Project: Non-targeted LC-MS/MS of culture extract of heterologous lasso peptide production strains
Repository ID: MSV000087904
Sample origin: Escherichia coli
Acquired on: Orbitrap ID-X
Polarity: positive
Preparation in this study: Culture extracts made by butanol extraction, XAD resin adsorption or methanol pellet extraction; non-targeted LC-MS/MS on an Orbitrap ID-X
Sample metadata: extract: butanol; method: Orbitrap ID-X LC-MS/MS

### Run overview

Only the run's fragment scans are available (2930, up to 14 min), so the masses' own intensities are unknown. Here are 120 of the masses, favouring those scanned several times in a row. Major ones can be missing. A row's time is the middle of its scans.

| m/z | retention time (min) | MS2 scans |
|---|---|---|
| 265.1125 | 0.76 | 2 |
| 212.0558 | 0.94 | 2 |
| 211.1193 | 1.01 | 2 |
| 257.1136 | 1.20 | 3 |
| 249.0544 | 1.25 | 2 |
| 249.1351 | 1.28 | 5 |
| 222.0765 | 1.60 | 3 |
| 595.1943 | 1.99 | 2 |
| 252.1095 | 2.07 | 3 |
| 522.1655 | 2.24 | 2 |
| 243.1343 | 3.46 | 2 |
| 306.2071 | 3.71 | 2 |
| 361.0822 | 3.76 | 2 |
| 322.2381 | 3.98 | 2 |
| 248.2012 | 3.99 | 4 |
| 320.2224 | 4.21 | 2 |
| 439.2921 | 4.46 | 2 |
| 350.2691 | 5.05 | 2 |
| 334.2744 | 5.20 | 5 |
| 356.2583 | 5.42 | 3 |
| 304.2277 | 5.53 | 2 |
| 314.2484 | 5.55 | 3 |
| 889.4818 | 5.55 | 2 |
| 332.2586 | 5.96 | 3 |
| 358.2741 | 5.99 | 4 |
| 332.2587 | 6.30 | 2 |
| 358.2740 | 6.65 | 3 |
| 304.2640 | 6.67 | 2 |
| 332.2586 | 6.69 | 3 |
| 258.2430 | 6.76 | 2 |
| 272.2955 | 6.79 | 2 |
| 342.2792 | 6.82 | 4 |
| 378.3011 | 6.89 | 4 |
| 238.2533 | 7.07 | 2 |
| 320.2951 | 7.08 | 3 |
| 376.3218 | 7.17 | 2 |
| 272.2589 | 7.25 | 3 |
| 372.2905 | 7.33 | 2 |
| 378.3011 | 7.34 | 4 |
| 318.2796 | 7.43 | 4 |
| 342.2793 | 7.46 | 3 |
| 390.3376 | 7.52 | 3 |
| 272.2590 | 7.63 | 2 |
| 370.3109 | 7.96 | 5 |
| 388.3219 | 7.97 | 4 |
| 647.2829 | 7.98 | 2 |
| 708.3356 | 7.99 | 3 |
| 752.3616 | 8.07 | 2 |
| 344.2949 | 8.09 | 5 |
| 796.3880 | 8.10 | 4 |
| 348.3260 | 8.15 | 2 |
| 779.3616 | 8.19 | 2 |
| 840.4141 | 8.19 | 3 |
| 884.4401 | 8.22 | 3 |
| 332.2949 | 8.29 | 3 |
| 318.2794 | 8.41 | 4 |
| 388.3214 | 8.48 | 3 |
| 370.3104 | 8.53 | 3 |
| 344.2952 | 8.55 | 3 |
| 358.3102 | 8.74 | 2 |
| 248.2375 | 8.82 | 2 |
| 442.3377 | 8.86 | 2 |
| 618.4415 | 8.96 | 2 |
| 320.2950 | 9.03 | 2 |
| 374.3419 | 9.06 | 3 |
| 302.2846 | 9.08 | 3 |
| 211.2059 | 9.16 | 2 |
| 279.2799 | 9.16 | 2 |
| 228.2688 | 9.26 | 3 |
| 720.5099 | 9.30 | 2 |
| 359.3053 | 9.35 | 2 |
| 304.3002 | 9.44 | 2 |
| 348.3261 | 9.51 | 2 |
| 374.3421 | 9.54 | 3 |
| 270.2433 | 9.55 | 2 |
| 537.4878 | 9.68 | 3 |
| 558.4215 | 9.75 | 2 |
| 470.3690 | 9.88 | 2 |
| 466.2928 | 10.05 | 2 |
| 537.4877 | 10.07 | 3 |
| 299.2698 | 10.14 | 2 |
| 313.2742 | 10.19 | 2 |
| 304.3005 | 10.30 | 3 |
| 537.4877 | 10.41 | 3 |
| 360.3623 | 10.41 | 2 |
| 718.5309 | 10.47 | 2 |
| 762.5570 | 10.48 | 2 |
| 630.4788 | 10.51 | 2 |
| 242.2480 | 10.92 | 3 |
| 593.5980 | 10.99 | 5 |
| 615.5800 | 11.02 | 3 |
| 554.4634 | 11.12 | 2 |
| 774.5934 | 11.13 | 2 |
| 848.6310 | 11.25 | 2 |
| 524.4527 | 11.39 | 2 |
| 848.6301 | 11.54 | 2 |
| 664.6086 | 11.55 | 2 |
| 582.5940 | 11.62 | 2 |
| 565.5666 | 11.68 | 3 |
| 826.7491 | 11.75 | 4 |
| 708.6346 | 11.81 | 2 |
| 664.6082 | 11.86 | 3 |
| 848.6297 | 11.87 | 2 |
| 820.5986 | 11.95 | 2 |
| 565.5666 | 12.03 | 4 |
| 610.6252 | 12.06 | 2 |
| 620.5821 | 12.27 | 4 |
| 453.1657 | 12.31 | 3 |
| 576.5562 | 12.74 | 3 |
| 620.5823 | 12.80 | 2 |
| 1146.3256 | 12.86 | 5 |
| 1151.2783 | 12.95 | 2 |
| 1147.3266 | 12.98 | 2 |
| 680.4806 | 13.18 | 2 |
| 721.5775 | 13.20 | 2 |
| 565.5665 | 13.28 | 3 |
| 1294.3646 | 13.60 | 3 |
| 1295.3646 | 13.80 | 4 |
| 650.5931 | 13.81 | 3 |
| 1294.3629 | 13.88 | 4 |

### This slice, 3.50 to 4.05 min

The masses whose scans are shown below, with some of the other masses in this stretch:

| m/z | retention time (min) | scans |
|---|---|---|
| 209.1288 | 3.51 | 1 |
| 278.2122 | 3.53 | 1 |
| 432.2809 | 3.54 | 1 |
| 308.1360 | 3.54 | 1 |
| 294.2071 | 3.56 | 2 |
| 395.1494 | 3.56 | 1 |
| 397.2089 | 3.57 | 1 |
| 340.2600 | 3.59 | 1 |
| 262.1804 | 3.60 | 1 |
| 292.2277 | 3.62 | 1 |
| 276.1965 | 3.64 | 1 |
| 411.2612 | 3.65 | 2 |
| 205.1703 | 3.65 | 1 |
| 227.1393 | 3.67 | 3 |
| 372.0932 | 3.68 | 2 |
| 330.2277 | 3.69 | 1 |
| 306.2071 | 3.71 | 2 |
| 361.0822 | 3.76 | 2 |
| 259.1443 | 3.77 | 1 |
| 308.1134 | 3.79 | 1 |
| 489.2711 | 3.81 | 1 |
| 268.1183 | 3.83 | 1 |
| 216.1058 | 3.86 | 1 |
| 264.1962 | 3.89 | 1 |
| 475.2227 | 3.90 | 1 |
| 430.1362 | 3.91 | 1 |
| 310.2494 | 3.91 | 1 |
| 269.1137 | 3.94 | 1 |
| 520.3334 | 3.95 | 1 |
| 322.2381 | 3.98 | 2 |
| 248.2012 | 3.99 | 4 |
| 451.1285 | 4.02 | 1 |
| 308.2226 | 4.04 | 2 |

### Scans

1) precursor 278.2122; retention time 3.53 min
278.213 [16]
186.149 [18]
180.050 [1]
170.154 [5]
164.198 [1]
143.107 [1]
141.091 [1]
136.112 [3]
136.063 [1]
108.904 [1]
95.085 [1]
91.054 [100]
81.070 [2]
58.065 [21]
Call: Likely formula C17H28NO2 ([M]+, ion C17H28NO2+). Estimated probability 0.90. Class: Benzene and substituted derivatives.
Annotated peaks:
- m/z 58.065 C3H8N+
- m/z 91.054 C7H7+
- m/z 170.154 C10H20NO+
- m/z 186.149 C10H20NO2+ loss of C7H8
- m/z 278.213 C17H28NO2+ (precursor)
Structure candidates for C17H28NO2 [M]+, most likely first:
- C[N+](C)(CCCCCCCC(=O)O)Cc1ccccc1 (in silico): 0.24
- other: 0.76

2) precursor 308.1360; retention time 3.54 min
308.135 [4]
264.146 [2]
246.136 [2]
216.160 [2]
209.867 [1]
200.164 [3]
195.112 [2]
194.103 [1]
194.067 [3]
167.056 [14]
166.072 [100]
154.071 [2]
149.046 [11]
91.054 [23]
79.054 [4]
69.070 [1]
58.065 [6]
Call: Likely formula C13H17N5O4 ([M+H]+, ion C13H18N5O4+). Estimated probability 0.72.
Annotated peaks:
- m/z 58.065 C3H8N+
- m/z 79.054 C6H7+
- m/z 91.054 C7H7+
- m/z 149.046 C6H5N4O+
- m/z 166.072 C6H8N5O+
- m/z 167.056 C6H7N4O2+
- m/z 308.135 C13H18N5O4+ (precursor)

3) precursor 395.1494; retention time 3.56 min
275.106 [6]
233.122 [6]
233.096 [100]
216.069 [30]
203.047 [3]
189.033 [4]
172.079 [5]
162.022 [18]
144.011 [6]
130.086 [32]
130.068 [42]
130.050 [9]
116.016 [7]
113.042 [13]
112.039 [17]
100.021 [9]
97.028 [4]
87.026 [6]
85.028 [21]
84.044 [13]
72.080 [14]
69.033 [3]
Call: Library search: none. Formula candidates: C15H27N2O8S+ 0.15. Losses from the precursor: C6H10O5 to 233.096. Small ions: 130.086 C6H12NO2+, 130.050 C5H8NO3+, 112.039 C5H6NO2+, 85.028 C4H5O2+, 84.044 C4H6NO+, 72.080 C4H10N+.

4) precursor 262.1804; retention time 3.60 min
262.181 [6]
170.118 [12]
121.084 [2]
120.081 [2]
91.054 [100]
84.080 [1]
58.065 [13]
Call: Ion formula C16H24NO2+; adduct and structure open. Estimated probability 0.99.
Annotated peaks:
- m/z 58.065 C3H8N+
- m/z 91.054 C7H7+
- m/z 170.118 C9H16NO2+ loss of C7H8
- m/z 262.181 C16H24NO2+ (precursor)

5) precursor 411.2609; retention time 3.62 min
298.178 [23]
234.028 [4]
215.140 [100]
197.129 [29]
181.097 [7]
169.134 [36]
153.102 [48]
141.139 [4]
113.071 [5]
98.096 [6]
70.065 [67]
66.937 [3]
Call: Likely formula C20H34N4O5 ([M+H]+, ion C20H35N4O5+). Estimated probability 0.98. Class: Polypeptides.
Annotated peaks:
- m/z 70.065 C4H8N+
- m/z 98.096 C6H12N+
- m/z 113.071 C5H9N2O+
- m/z 153.102 C8H13N2O+
- m/z 169.134 C9H17N2O+
- m/z 181.097 C9H13N2O2+
- m/z 197.129 C10H17N2O2+
- m/z 215.140 C10H19N2O3+

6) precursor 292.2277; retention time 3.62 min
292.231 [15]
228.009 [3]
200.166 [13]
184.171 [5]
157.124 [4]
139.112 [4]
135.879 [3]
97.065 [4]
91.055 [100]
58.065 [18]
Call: Likely formula C18H30NO2 ([M]+, ion C18H30NO2+). Estimated probability 0.91. Class: Benzene and substituted derivatives.
Annotated peaks:
- m/z 58.065 C3H8N+
- m/z 91.055 C7H7+
- m/z 97.065 C6H9O+
Structure candidates for C18H30NO2 [M]+, most likely first:
- C[N+](C)(CCCCCCCCC(=O)O)Cc1ccccc1 (in silico): 0.13
- other: 0.87

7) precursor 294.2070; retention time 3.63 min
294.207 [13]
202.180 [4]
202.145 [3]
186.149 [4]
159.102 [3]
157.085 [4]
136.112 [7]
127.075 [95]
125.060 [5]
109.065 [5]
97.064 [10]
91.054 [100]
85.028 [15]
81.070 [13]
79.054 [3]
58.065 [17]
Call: Likely formula C17H28NO3 ([M]+, ion C17H28NO3+). Estimated probability 0.75.
Annotated peaks:
- m/z 58.065 C3H8N+
- m/z 81.070 C6H9+
- m/z 85.028 C4H5O2+
- m/z 91.054 C7H7+
- m/z 97.064 C6H9O+
- m/z 109.065 C7H9O+
- m/z 125.060 C7H9O2+
- m/z 127.075 C7H11O2+
- m/z 136.112 C9H14N+
- m/z 157.085 C8H13O3+
- m/z 186.149 C10H20NO2+
- m/z 294.207 C17H28NO3+ (precursor)

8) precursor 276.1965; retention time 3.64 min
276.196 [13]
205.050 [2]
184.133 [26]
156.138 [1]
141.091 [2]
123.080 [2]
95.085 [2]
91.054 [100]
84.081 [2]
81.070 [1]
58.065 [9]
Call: Ion formula C17H26NO2+; adduct and structure open. Estimated probability 0.98.
Annotated peaks:
- m/z 58.065 C3H8N+
- m/z 91.054 C7H7+
- m/z 184.133 C10H18NO2+ loss of C7H8
- m/z 276.196 C17H26NO2+ (precursor)

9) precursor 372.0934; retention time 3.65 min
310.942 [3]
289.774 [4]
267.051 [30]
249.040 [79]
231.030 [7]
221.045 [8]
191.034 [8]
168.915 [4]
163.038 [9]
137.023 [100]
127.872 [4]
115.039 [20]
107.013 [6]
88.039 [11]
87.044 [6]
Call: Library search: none. No formula scored well. Small ions: 115.039 C5H7O3+, 88.039 C3H6NO2+, 87.044 C4H7O2+.

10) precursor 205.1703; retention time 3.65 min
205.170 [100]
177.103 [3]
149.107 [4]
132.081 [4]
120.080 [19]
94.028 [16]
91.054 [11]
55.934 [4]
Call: Ion formula probably C13H21N2+. Estimated probability 0.80.
Annotated peaks:
- m/z 91.054 C7H7+
- m/z 120.080 C8H10N+ loss of C5H11N
- m/z 132.081 C9H10N+ loss of C4H11N
- m/z 149.107 C9H13N2+ loss of C4H8
- m/z 205.170 C13H21N2+ (precursor)

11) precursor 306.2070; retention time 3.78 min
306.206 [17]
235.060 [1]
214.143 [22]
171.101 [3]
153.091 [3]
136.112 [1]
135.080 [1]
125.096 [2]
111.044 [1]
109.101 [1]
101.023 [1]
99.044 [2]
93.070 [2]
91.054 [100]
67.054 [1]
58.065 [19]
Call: Formula only (level 4): C18H27NO3, [M+H]+.
Annotated peaks:
- m/z 58.065 C3H8N+
- m/z 91.054 C7H7+
- m/z 214.143 C11H20NO3+ loss of C7H8
- m/z 306.206 C18H28NO3+ (precursor)

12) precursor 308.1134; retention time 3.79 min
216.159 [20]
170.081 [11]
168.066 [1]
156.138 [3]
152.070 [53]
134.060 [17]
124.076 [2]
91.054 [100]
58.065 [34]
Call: Ion C15H18NO6+; neutral C15H17NO6, RDBE 8; structure open.
Annotated peaks:
- m/z 58.065 C3H8N+
- m/z 91.054 C7H7+
- m/z 134.060 C8H8NO+
- m/z 152.070 C8H10NO2+
- m/z 170.081 C8H12NO3+

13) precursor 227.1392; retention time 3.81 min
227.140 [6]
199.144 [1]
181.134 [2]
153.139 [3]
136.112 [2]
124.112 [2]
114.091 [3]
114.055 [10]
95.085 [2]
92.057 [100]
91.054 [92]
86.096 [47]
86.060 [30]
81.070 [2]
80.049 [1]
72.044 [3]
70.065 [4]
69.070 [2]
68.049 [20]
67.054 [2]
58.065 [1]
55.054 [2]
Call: Likely formula C11H18N2O3 ([M+H]+, ion C11H19N2O3+). Estimated probability 0.98.
Annotated peaks:
- m/z 68.049 C4H6N+
- m/z 70.065 C4H8N+
- m/z 86.060 C4H8NO+
- m/z 86.096 C5H12N+
- m/z 91.054 C7H7+
- m/z 114.055 C5H8NO2+
- m/z 227.140 C11H19N2O3+ (precursor)
Structure candidates for C11H18N2O3 [M+H]+, most likely first:
- CC(C)CC1NC(=O)C2C(O)CCN2C1=O: 0.16
- cyclo(L-Leu-L-4-Hyp), CC(C)CC1NC(=O)C2CC(O)CN2C1=O: 0.09
- other: 0.75

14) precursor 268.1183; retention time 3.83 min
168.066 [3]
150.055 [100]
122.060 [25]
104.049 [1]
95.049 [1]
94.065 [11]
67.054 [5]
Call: Ion formula C13H18NO5+; adduct and structure open. Estimated probability 1.00.
Annotated peaks:
- m/z 67.054 C5H7+
- m/z 94.065 C6H8N+
- m/z 122.060 C7H8NO+
- m/z 150.055 C8H8NO2+

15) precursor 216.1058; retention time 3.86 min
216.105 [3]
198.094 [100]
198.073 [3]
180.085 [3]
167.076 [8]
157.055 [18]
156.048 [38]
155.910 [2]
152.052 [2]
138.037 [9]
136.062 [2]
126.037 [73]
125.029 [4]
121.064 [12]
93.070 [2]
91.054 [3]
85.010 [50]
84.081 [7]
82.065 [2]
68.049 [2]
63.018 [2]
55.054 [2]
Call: Likely formula C10H17NO2S ([M+H]+, ion C10H18NO2S+). Estimated probability 0.99. Class: Azoles.
Annotated peaks:
- m/z 84.081 C5H10N+
- m/z 85.010 C4H5S+
- m/z 121.064 C8H9O+
- m/z 126.037 C6H8NS+ loss of C4H10O2
- m/z 138.037 C7H8NS+
- m/z 156.048 C7H10NOS+ loss of C3H8O
- m/z 198.094 C10H16NOS+ loss of H2O
- m/z 216.105 C10H18NO2S+ (precursor)

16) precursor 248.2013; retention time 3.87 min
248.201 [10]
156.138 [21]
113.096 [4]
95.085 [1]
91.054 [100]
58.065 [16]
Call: Likely formula C16H26NO ([M]+, ion C16H26NO+). Estimated probability 0.86. Class: Benzene and substituted derivatives.
Annotated peaks:
- m/z 58.065 C3H8N+
- m/z 91.054 C7H7+
- m/z 113.096 C7H13O+
- m/z 156.138 C9H18NO+ loss of C7H8
- m/z 248.201 C16H26NO+ (precursor)
Structure candidates for C16H26NO [M]+, most likely first:
- CC(=O)CCCCC[N+](C)(C)Cc1ccccc1 (in silico): 0.23
- other: 0.77

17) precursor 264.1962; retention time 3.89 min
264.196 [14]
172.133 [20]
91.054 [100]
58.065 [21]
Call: Likely formula C16H26NO2 ([M]+, ion C16H26NO2+). Estimated probability 0.91. Class: Benzene and substituted derivatives.
Annotated peaks:
- m/z 58.065 C3H8N+
- m/z 91.054 C7H7+
- m/z 172.133 C9H18NO2+ loss of C7H8
- m/z 264.196 C16H26NO2+ (precursor)
Structure candidates for C16H26NO2 [M]+, most likely first:
- C[N+](C)(CCCCCCC(=O)O)Cc1ccccc1 (in silico): 0.18
- other: 0.82

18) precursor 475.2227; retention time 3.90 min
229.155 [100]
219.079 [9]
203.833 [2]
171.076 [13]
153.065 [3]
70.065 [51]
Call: Ion formula C20H35N4O7S+; adduct and structure open. Estimated probability 1.00.
Annotated peaks:
- m/z 70.065 C4H8N+
- m/z 171.076 C7H11N2O3+
- m/z 219.079 C8H15N2O3S+
- m/z 229.155 C11H21N2O3+

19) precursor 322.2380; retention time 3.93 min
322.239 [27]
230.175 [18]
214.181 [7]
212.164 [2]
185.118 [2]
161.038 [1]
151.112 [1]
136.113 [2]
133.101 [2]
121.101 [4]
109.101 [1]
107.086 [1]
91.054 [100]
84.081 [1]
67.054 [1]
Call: Ion formula C19H32NO3+; adduct and structure open. Estimated probability 1.00.
Annotated peaks:
- m/z 91.054 C7H7+
- m/z 214.181 C12H24NO2+
- m/z 230.175 C12H24NO3+ loss of C7H8
- m/z 322.239 C19H32NO3+ (precursor)

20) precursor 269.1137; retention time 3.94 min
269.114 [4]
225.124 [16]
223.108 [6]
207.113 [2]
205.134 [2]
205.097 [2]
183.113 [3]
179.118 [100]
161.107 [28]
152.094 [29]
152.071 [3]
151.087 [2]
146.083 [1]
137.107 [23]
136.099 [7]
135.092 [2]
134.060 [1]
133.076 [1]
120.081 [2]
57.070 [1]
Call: Likely formula C12H16N2O5 ([M+H]+, ion C12H17N2O5+). Estimated probability 0.92.
Annotated peaks:
- m/z 137.107 C8H13N2+
- m/z 152.094 C8H12N2O+•
- m/z 161.107 C10H13N2+
- m/z 179.118 C10H15N2O+ loss of C2H2O4
- m/z 223.108 C11H15N2O3+ loss of CH2O2
- m/z 225.124 C11H17N2O3+ loss of CO2
- m/z 269.114 C12H17N2O5+ (precursor)

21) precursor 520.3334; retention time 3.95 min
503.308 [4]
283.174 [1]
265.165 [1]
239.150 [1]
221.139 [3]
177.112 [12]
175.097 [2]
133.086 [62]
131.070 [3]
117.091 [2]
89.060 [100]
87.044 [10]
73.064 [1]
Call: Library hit: undecaethylene glycol; C22H46O12; [M+NH4]+; OCCOCCOCCOCCOCCOCCOCCOCCOCCOCCOCCO.
Annotated peaks:
- m/z 73.064 C4H9O+
- m/z 87.044 C4H7O2+
- m/z 89.060 C4H9O2+ from *CCOCCO
- m/z 131.070 C6H11O3+
- m/z 133.086 C6H13O3+ from *CCOCCOCCO
- m/z 175.097 C8H15O4+
- m/z 177.112 C8H17O4+ from *CCOCCOCCOCCO
- m/z 221.139 C10H21O5+ from *CCOCCOCCOCCOCCO

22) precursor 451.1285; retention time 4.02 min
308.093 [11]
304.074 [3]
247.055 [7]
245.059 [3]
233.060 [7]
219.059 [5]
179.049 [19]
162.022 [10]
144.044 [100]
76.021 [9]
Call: Likely formula C19H22N4O7S ([M+H]+, ion C19H23N4O7S+). Estimated probability 0.98. Class: Carboxylic acids and derivatives.
Annotated peaks:
- m/z 76.021 C2H6NS+
- m/z 144.044 C9H6NO+
- m/z 162.022 C5H8NO3S+
- m/z 219.059 C11H11N2OS+
- m/z 233.060 C16H9O2+
- m/z 247.055 C8H11N2O7+
Structure candidates for C19H22N4O7S [M+H]+, most likely first:
- NC(CCC(=O)NC(CSC(=O)c1c[nH]c2ccccc12)C(=O)NCC(=O)O)C(=O)O (in silico): 0.12
- O=C(O)CNC(=O)C(CS)NC(=O)CCC(NC(=O)c1c[nH]c2ccccc12)C(=O)O (in silico): 0.08
- other: 0.80

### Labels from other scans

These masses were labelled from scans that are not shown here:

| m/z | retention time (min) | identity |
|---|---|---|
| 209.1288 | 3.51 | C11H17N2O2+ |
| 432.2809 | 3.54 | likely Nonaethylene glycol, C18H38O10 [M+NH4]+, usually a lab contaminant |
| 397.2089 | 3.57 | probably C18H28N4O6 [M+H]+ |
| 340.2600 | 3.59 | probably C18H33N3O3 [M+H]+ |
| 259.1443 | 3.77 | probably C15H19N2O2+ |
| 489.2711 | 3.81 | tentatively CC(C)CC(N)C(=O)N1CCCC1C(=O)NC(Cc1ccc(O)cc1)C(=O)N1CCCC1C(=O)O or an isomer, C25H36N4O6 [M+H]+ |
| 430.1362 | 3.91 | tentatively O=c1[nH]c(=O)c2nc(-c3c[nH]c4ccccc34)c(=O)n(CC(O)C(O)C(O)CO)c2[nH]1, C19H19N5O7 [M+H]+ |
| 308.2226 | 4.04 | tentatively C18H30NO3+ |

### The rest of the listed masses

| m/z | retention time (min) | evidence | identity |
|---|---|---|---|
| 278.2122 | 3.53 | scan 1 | probably C17H28NO2 [M]+ |
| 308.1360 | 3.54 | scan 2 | probably C13H17N5O4 [M+H]+ |
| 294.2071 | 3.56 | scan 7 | probably C17H28NO3 [M]+ |
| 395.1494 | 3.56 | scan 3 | not assigned |
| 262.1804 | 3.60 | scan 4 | C16H24NO2+ |
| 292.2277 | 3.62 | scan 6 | probably C18H30NO2 [M]+ |
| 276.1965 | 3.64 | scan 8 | C17H26NO2+ |
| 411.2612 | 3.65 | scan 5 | probably C20H34N4O5 [M+H]+ |
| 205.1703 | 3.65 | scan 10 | tentatively C13H21N2+ |
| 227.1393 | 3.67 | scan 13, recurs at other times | probably C11H18N2O3 [M+H]+ (perhaps background, or a peak's tail) |
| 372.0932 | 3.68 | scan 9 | not assigned |
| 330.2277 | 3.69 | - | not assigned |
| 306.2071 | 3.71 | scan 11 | probably C18H27NO3 [M+H]+ |
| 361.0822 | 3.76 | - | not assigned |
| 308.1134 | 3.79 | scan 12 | C15H18NO6+ |
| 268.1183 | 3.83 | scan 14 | C13H18NO5+ |
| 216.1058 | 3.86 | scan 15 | probably C10H17NO2S [M+H]+ |
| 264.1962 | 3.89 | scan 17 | probably C16H26NO2 [M]+ |
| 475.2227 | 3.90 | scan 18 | C20H35N4O7S+ |
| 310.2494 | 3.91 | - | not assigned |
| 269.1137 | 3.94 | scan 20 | probably C12H16N2O5 [M+H]+ |
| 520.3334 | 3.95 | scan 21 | putatively undecaethylene glycol, C22H46O12 [M+NH4]+, usually a lab contaminant |
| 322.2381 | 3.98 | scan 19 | C19H32NO3+ |
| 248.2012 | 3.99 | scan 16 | probably C16H26NO [M]+ |
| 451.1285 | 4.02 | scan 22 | probably C19H22N4O7S [M+H]+ |